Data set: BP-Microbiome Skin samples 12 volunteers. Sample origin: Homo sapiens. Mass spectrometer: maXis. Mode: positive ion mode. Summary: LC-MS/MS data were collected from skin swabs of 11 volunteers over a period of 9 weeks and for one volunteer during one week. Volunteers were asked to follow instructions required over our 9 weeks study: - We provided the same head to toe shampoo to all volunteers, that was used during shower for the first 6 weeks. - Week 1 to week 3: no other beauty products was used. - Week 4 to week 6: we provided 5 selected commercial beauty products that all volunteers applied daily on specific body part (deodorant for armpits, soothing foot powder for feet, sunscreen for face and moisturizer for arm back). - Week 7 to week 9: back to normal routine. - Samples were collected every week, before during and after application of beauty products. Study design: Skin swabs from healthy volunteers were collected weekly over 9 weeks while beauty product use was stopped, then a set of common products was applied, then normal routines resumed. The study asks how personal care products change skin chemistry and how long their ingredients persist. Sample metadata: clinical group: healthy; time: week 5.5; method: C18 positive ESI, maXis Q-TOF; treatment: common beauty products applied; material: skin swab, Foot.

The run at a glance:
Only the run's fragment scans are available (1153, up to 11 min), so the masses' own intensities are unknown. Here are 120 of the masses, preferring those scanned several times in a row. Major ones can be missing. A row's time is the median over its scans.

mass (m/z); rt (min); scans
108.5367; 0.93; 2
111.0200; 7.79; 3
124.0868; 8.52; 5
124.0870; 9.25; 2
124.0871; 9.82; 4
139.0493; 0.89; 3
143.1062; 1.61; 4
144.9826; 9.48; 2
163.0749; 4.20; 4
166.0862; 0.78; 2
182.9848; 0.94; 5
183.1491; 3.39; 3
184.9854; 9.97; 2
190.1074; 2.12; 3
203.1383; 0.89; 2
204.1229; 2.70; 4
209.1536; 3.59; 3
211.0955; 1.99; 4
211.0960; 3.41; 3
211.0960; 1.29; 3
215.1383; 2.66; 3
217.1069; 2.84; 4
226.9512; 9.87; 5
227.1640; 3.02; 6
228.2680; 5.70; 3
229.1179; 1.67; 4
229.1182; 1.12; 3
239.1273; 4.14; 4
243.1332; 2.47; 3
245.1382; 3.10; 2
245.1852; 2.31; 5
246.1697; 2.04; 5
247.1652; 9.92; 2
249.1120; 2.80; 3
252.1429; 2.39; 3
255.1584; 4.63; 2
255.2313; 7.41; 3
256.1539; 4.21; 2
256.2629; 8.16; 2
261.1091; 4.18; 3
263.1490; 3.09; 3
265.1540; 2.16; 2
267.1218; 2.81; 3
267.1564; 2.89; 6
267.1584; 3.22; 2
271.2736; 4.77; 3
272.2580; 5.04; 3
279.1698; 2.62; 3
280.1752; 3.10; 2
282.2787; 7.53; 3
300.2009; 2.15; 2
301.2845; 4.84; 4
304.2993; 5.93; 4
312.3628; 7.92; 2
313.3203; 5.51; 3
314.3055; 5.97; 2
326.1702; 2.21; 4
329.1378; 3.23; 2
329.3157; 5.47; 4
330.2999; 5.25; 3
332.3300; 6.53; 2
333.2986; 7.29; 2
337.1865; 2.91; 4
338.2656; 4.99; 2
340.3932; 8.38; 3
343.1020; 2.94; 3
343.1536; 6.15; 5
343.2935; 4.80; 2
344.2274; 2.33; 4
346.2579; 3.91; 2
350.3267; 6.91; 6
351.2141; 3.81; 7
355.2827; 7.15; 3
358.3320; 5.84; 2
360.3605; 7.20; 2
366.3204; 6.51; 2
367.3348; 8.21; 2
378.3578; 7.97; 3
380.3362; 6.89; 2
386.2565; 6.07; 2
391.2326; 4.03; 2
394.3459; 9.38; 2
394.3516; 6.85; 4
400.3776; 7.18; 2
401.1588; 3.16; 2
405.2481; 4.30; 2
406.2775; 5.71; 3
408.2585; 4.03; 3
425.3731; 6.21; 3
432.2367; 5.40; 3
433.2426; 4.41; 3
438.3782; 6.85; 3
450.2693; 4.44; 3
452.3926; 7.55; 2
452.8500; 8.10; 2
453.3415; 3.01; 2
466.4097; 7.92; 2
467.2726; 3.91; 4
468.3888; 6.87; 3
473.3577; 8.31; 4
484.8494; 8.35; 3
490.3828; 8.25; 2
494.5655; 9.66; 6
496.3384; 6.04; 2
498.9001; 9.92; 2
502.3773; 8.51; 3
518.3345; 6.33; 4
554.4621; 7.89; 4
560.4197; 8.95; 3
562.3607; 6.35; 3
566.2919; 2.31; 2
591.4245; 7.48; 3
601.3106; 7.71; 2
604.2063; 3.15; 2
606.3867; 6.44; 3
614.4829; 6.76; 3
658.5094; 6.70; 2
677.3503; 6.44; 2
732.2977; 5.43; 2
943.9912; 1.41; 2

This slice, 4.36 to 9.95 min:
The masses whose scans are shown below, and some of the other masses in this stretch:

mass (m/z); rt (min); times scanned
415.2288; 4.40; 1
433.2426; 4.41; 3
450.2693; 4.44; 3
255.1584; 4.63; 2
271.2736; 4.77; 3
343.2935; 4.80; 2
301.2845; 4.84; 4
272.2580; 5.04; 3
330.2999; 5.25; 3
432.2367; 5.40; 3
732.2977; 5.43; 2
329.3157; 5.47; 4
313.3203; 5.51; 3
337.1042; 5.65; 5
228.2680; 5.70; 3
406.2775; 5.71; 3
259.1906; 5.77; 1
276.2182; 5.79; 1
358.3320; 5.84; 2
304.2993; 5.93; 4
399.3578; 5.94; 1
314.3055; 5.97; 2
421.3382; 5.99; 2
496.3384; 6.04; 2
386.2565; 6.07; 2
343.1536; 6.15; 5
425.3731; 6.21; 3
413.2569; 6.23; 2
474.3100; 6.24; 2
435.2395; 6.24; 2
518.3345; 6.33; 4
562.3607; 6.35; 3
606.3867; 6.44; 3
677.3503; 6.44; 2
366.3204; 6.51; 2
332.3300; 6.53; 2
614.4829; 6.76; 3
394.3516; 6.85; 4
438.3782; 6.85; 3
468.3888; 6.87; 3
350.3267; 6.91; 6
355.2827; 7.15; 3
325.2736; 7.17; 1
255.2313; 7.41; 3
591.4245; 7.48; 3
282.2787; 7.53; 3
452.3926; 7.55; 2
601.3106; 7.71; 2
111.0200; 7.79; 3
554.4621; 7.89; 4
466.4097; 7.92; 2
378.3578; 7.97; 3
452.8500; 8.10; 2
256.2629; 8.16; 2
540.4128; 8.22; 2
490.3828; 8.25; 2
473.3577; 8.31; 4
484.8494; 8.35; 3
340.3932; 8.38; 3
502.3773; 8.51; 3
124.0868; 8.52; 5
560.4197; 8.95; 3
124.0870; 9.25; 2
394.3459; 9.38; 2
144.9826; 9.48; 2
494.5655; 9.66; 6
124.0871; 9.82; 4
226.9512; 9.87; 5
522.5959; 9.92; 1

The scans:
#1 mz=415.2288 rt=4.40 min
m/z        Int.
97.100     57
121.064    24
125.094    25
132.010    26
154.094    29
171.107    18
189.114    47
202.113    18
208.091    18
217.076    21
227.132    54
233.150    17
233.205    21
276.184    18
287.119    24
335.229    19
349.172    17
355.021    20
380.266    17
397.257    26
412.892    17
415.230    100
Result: Fragments with one fitting formula: 97.100 C7H13+.

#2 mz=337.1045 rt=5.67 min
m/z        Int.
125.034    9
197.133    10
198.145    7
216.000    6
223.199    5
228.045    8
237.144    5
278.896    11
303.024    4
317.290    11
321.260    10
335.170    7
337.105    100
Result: Best ion formula, uncertain: C18H18NaO5+. Another ion of the same compound would help confirm this.

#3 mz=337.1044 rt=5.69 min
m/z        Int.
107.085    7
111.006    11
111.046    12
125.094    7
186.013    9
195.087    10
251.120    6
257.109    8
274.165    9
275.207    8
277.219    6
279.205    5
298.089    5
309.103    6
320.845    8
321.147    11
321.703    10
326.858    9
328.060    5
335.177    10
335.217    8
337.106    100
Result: Best ion formula, uncertain: C18H18NaO5+. Another ion of the same compound would help confirm this.

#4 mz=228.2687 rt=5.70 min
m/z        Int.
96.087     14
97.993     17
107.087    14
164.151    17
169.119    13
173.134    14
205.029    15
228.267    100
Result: Best ion formula, uncertain: C15H34N+.

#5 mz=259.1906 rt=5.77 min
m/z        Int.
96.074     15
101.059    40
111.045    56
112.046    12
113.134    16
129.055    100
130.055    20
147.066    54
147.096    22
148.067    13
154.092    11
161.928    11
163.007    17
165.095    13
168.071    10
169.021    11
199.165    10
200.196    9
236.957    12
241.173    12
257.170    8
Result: [M+H]+ of C14H26O4; a weak lead is dibutyladipate, CCCCOC(=O)CCCCC(=O)OCCCC or something close to it. Confidence 0.63. Likely class: Fatty Acyls.
Ranked candidates for C14H26O4 [M+H]+:
- 0.34 dibutyladipate, CCCCOC(=O)CCCCC(=O)OCCCC
- 0.18 6-octoxy-6-oxohexanoic acid, CCCCCCCCOC(=O)CCCCC(=O)O
- 0.04 Diisobutyl adipate, CC(C)COC(=O)CCCCC(=O)OCC(C)C
- 0.44 something else
Peak assignments:
- 101.059 = C5H9O2+
- 111.045 = C6H7O2+
- 129.055 = C6H9O3+
- 147.066 = C6H11O4+

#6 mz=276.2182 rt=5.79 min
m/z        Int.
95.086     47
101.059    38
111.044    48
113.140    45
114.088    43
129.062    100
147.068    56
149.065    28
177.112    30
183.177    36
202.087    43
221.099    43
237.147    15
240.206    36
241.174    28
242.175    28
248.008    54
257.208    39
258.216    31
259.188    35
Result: Elutes with scan 5, and the two masses fit one molecule, C14H26O4, as [M+H]+ there and [M+NH4]+ here. The ion is then C14H30NO4+.

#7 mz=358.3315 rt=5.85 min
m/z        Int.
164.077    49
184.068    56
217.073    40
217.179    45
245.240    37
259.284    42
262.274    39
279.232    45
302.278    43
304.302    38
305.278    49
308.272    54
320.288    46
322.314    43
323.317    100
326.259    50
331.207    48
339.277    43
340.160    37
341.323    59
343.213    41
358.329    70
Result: Best ion formula, uncertain: C21H44NO3+. Some main peaks are unassigned, so the spectrum may be mixed.

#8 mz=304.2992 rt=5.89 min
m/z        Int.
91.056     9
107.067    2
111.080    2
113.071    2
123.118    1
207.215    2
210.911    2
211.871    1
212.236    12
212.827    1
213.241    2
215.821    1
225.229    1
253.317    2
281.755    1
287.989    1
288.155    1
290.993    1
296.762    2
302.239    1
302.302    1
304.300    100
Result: The ion is C21H38N+.

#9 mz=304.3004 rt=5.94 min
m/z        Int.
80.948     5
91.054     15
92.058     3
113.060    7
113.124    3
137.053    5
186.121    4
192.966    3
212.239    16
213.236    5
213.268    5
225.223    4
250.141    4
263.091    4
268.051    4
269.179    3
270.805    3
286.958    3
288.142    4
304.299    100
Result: [M]+ of C21H38N; a weak lead is Benzododecinium, CCCCCCCCCCCC[N+](C)(C)Cc1ccccc1 or something close to it.

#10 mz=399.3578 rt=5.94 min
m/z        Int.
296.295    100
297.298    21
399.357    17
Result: Likely pendecamaine, CCCCCCCCCCCCCCCC(=O)NCCC[N+](C)(C)CC(=O)[O-] or a close isomer (C23H46N2O3, [M+H]+). Confidence 0.78. Likely class: Carboxylic acids and derivatives.
Peak assignments:
- 296.295 = C19H38NO+
- 399.357 = C23H47N2O3+ precursor

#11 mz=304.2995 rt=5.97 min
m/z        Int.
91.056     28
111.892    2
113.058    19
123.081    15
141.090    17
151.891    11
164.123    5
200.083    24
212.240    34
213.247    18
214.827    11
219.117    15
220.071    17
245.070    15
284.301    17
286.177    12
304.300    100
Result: Best ion formula, uncertain: C21H38N+. Some main peaks are unassigned, so the spectrum may be mixed.

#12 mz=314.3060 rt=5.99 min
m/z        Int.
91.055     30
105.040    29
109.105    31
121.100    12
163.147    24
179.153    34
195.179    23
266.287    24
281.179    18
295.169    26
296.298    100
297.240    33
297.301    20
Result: Best ion formula, uncertain: C19H40NO2+.

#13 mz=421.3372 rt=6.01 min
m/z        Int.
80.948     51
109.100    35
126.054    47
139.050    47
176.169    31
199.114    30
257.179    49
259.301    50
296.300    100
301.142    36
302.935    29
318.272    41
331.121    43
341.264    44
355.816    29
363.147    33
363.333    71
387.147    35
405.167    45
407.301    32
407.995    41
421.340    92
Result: Comes out with scan 10, and the two masses fit one molecule, C23H46N2O3, as [M+H]+ there and [M+Na]+ here. The ion is then C23H46N2NaO3+.

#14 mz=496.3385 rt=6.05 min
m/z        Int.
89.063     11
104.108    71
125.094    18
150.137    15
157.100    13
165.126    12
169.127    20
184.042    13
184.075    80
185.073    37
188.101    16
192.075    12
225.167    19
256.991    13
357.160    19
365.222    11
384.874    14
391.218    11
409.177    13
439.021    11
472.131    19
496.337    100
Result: Best ion formula, uncertain: C24H51NO7P+.

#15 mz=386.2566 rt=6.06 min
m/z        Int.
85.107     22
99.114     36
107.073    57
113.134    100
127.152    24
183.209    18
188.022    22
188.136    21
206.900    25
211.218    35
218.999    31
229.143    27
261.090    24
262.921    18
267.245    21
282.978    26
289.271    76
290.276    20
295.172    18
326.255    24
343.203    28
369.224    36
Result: Best ion formula, uncertain: C17H40NO6S+. Another ion of the same compound would help confirm this.

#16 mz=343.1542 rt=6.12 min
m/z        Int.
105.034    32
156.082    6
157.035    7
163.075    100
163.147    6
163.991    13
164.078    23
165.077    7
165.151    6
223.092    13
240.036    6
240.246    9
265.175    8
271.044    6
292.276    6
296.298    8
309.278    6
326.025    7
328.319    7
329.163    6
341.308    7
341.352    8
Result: Tentatively Di(propylene glycol) dibenzoate, CC(COCC(C)OC(=O)c1ccccc1)OC(=O)c1ccccc1 (C20H22O5, [M+H]+). Confidence 0.60. Likely class: Benzene and substituted derivatives.
Ranked candidates for C20H22O5 [M+H]+:
- 0.60 Di(propylene glycol) dibenzoate, CC(COCC(C)OC(=O)c1ccccc1)OC(=O)c1ccccc1
- 0.07 2-(2-benzoyloxypropoxy)propyl benzoate, CC(COC(=O)c1ccccc1)OCC(C)OC(=O)c1ccccc1
- 0.06 3-(3-benzoyloxypropoxy)propyl benzoate, O=C(OCCCOCCCOC(=O)c1ccccc1)c1ccccc1
- 0.27 something else
Peak assignments:
- 105.034 = C7H5O+
- 163.075 = C10H11O2+
- 163.147 = C12H19+

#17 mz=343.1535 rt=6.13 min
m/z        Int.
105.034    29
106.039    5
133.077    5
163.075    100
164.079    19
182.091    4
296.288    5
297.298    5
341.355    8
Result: Tentatively Di(propylene glycol) dibenzoate, CC(COCC(C)OC(=O)c1ccccc1)OC(=O)c1ccccc1 (C20H22O5, [M+H]+). A better scan would help confirm this. Confidence 0.56.
Ranked candidates for C20H22O5 [M+H]+:
- 0.56 Di(propylene glycol) dibenzoate, CC(COCC(C)OC(=O)c1ccccc1)OC(=O)c1ccccc1
- 0.07 2-(2-benzoyloxypropoxy)propyl benzoate, CC(COC(=O)c1ccccc1)OCC(C)OC(=O)c1ccccc1
- 0.05 3-(3-benzoyloxypropoxy)propyl benzoate, O=C(OCCCOCCCOC(=O)c1ccccc1)c1ccccc1
- 0.32 something else
Peak assignments:
- 105.034 = C7H5O+
- 163.075 = C10H11O2+

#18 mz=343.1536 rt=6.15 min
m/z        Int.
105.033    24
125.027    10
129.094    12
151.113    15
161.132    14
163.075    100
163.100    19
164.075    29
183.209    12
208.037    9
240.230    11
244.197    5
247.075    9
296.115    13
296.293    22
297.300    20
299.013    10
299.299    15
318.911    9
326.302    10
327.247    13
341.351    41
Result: Tentatively Di(propylene glycol) dibenzoate, CC(COCC(C)OC(=O)c1ccccc1)OC(=O)c1ccccc1 (C20H22O5, [M+H]+). Some main peaks are unassigned, so the spectrum may be mixed.

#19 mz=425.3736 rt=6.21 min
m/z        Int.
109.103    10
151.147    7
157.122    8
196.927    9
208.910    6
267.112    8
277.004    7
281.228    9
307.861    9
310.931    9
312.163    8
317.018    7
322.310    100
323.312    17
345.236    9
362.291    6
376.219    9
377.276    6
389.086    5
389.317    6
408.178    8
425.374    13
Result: C25H49N2O3+; most likely C25H48N2O3 as [M+H]+. No structure assigned. Confidence 0.75.
Peak assignments:
- 109.103 = C8H13+
- 151.147 = C11H19+
- 157.122 = C9H17O2+
- 322.310 = C21H40NO+
- 425.374 = C25H49N2O3+ precursor

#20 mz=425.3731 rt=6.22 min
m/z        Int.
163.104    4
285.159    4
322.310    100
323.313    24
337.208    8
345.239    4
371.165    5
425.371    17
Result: C25H49N2O3+; most likely C25H48N2O3 as [M+H]+. No structure assigned. A better scan would help confirm this. Confidence 0.76.
Ranked candidates:
- 0.14 CCCCCCCCC=CCCCCCCCC(=O)NCCC[N+](C)(C)CC(=O)[O-] as [M+H]+
- 0.06 CCCCCCCCC=CCCCCCCCC(=O)NCCC[N+](C)(C)CC(=O)O as [M]+
- 0.80 something else
Peak assignments:
- 322.310 = C21H40NO+
- 425.371 = C25H49N2O3+ precursor

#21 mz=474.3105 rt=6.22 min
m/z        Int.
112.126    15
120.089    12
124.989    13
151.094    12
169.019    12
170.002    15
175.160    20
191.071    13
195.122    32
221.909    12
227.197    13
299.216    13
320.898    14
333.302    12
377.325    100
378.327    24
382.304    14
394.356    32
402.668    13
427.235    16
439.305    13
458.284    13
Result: Best ion formula, uncertain: C21H48NO8S+. A better scan would help confirm this.

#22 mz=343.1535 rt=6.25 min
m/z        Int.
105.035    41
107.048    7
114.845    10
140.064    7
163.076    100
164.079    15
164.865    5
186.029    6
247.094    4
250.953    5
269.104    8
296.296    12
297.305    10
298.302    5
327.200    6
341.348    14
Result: Likely Di(propylene glycol) dibenzoate, CC(COCC(C)OC(=O)c1ccccc1)OC(=O)c1ccccc1 or a close isomer (C20H22O5, [M+H]+). A better scan would help confirm this. Confidence 0.70.
Ranked candidates for C20H22O5 [M+H]+:
- 0.47 Di(propylene glycol) dibenzoate, CC(COCC(C)OC(=O)c1ccccc1)OC(=O)c1ccccc1
- 0.05 2-(2-benzoyloxypropoxy)propyl benzoate, CC(COC(=O)c1ccccc1)OCC(C)OC(=O)c1ccccc1
- 0.05 3-(3-benzoyloxypropoxy)propyl benzoate, O=C(OCCCOCCCOC(=O)c1ccccc1)c1ccccc1
- 0.43 something else
Peak assignments:
- 105.035 = C7H5O+
- 107.048 = C7H7O+
- 163.076 = C10H11O2+
- 247.094 = C14H15O4+

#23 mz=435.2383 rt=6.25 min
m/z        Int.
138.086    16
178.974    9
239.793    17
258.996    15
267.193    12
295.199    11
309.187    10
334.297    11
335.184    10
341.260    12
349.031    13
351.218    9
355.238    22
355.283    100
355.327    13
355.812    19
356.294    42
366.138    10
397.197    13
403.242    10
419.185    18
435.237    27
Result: Best ion formula, uncertain: C19H40NaO7S+. A better scan would help confirm this. Some main peaks are unassigned, so the spectrum may be mixed.

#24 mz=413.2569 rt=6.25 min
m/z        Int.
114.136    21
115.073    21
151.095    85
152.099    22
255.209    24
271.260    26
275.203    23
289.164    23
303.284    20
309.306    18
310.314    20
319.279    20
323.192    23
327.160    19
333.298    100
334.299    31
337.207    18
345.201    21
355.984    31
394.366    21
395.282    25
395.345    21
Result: Likely 2-[2-(2-tridecoxyethoxy)ethoxy]ethyl hydrogen sulfate, CCCCCCCCCCCCCOCCOCCOCCOS(=O)(=O)O or a close isomer (C19H40O7S, [M+H]+). Some main peaks are unassigned, so the spectrum may be mixed.

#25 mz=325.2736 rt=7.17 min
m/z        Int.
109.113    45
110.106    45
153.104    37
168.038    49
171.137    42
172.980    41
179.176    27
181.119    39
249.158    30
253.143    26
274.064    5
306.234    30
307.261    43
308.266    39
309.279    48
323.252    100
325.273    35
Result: Best ion formula, uncertain: C20H37O3+. Some main peaks are unassigned, so the spectrum may be mixed.

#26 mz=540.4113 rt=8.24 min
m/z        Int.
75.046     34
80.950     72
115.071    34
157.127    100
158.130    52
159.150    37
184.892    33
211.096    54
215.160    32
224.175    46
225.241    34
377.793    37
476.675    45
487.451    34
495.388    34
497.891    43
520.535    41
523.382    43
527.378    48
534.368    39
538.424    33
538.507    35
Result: Mass differences fit NH3 to 523.382, CH3NO to 495.388.

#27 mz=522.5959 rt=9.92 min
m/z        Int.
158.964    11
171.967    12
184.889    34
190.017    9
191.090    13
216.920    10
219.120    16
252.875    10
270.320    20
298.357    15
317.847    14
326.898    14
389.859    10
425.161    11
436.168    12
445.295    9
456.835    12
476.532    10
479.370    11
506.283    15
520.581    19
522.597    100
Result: Best ion formula, uncertain: C36H76N+. The call may need more than this one scan. Some main peaks are unassigned, so the spectrum may be mixed.

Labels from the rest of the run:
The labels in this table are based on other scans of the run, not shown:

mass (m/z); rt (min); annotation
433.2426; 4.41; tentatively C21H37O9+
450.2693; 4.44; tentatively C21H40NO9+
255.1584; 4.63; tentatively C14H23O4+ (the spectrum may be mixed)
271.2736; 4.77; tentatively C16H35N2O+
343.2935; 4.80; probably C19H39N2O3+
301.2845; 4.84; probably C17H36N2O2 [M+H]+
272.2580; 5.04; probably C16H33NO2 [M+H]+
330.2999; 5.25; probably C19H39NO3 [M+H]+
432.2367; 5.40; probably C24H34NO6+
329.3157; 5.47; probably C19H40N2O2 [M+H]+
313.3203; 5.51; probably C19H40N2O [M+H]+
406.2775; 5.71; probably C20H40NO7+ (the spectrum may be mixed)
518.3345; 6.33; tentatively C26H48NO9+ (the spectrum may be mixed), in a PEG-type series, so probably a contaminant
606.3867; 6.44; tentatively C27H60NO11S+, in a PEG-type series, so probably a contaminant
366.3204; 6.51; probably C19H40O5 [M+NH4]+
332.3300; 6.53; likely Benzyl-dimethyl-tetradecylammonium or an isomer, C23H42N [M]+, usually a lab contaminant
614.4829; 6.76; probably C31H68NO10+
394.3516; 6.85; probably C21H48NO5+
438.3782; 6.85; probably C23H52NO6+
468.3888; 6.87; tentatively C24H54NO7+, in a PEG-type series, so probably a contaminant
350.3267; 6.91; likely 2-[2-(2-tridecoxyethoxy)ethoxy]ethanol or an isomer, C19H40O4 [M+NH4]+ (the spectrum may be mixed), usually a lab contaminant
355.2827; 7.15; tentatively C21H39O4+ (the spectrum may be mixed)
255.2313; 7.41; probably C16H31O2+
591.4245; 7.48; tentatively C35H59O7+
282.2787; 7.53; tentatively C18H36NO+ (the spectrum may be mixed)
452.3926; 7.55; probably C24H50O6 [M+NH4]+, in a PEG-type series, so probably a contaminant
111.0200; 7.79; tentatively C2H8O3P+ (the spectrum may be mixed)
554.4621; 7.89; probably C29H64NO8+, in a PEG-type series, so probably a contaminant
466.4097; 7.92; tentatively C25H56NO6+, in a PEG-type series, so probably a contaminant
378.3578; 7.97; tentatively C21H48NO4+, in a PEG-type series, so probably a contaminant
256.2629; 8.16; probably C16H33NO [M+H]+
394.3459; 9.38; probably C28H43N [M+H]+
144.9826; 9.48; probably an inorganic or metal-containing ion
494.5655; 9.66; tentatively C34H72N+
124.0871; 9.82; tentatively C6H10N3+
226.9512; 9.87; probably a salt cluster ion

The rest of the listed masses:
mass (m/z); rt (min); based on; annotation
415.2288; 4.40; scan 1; unknown
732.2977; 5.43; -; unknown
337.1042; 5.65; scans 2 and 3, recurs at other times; tentatively C18H18NaO5+ (perhaps background, or a peak's tail)
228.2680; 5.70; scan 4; tentatively C15H34N+
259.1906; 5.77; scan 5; tentatively dibutyladipate or an isomer, C14H26O4 [M+H]+, usually a lab contaminant
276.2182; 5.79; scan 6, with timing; probably [M+NH4]+ of the molecule that gives 259.1906 (tentatively dibutyladipate or an isomer), usually a lab contaminant
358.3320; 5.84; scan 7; tentatively C21H44NO3+ (the spectrum may be mixed)
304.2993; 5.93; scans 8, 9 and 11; tentatively Benzododecinium or an isomer, C21H38N [M]+, usually a lab contaminant
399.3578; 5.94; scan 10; likely pendecamaine or an isomer, C23H46N2O3 [M+H]+, usually a lab contaminant
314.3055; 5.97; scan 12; tentatively C19H40NO2+
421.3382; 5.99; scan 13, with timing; probably [M+Na]+ of the molecule that gives 399.3578 (likely pendecamaine or an isomer), usually a lab contaminant
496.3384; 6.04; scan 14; tentatively C24H51NO7P+
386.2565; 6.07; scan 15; tentatively C17H40NO6S+, in a PEG-type series, so probably a contaminant
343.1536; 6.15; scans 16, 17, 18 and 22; likely Di(propylene glycol) dibenzoate or an isomer, C20H22O5 [M+H]+, usually a lab contaminant
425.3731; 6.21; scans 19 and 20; probably C25H48N2O3 [M+H]+
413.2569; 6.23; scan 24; likely 2-[2-(2-tridecoxyethoxy)ethoxy]ethyl hydrogen sulfate or an isomer, C19H40O7S [M+H]+ (the spectrum may be mixed), usually a lab contaminant
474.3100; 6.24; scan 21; tentatively C21H48NO8S+, in a PEG-type series, so probably a contaminant
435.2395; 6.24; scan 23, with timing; probably [M+Na]+ of the molecule that gives 413.2569 (C19H40O7S), usually a lab contaminant
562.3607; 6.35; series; probably an ethoxylated polymer, in a series 44.026 Da apart in neutral mass
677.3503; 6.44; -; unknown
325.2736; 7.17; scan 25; tentatively C20H37O3+ (the spectrum may be mixed)
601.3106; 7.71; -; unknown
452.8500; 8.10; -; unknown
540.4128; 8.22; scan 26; unknown
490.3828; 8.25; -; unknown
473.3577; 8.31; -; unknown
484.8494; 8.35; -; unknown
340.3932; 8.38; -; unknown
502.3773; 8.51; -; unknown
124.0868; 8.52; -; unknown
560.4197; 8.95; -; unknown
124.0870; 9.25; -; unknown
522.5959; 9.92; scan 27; tentatively C36H76N+ (the spectrum may be mixed)

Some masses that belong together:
- At 5.77 min, 2 masses probably come from one molecule, tentatively dibutyladipate or an isomer (C14H26O4), usually a lab contaminant: 259.1906 [M+H]+ and 276.2182 [M+NH4]+.
- At 5.94 min, 2 masses probably come from one molecule, likely pendecamaine or an isomer (C23H46N2O3), usually a lab contaminant: 399.3578 [M+H]+ and 421.3382 [M+Na]+.
- At 6.23 min, 2 masses probably come from one molecule, likely 2-[2-(2-tridecoxyethoxy)ethoxy]ethyl hydrogen sulfate or an isomer (C19H40O7S), usually a lab contaminant: 413.2569 [M+H]+ and 435.2395 [M+Na]+.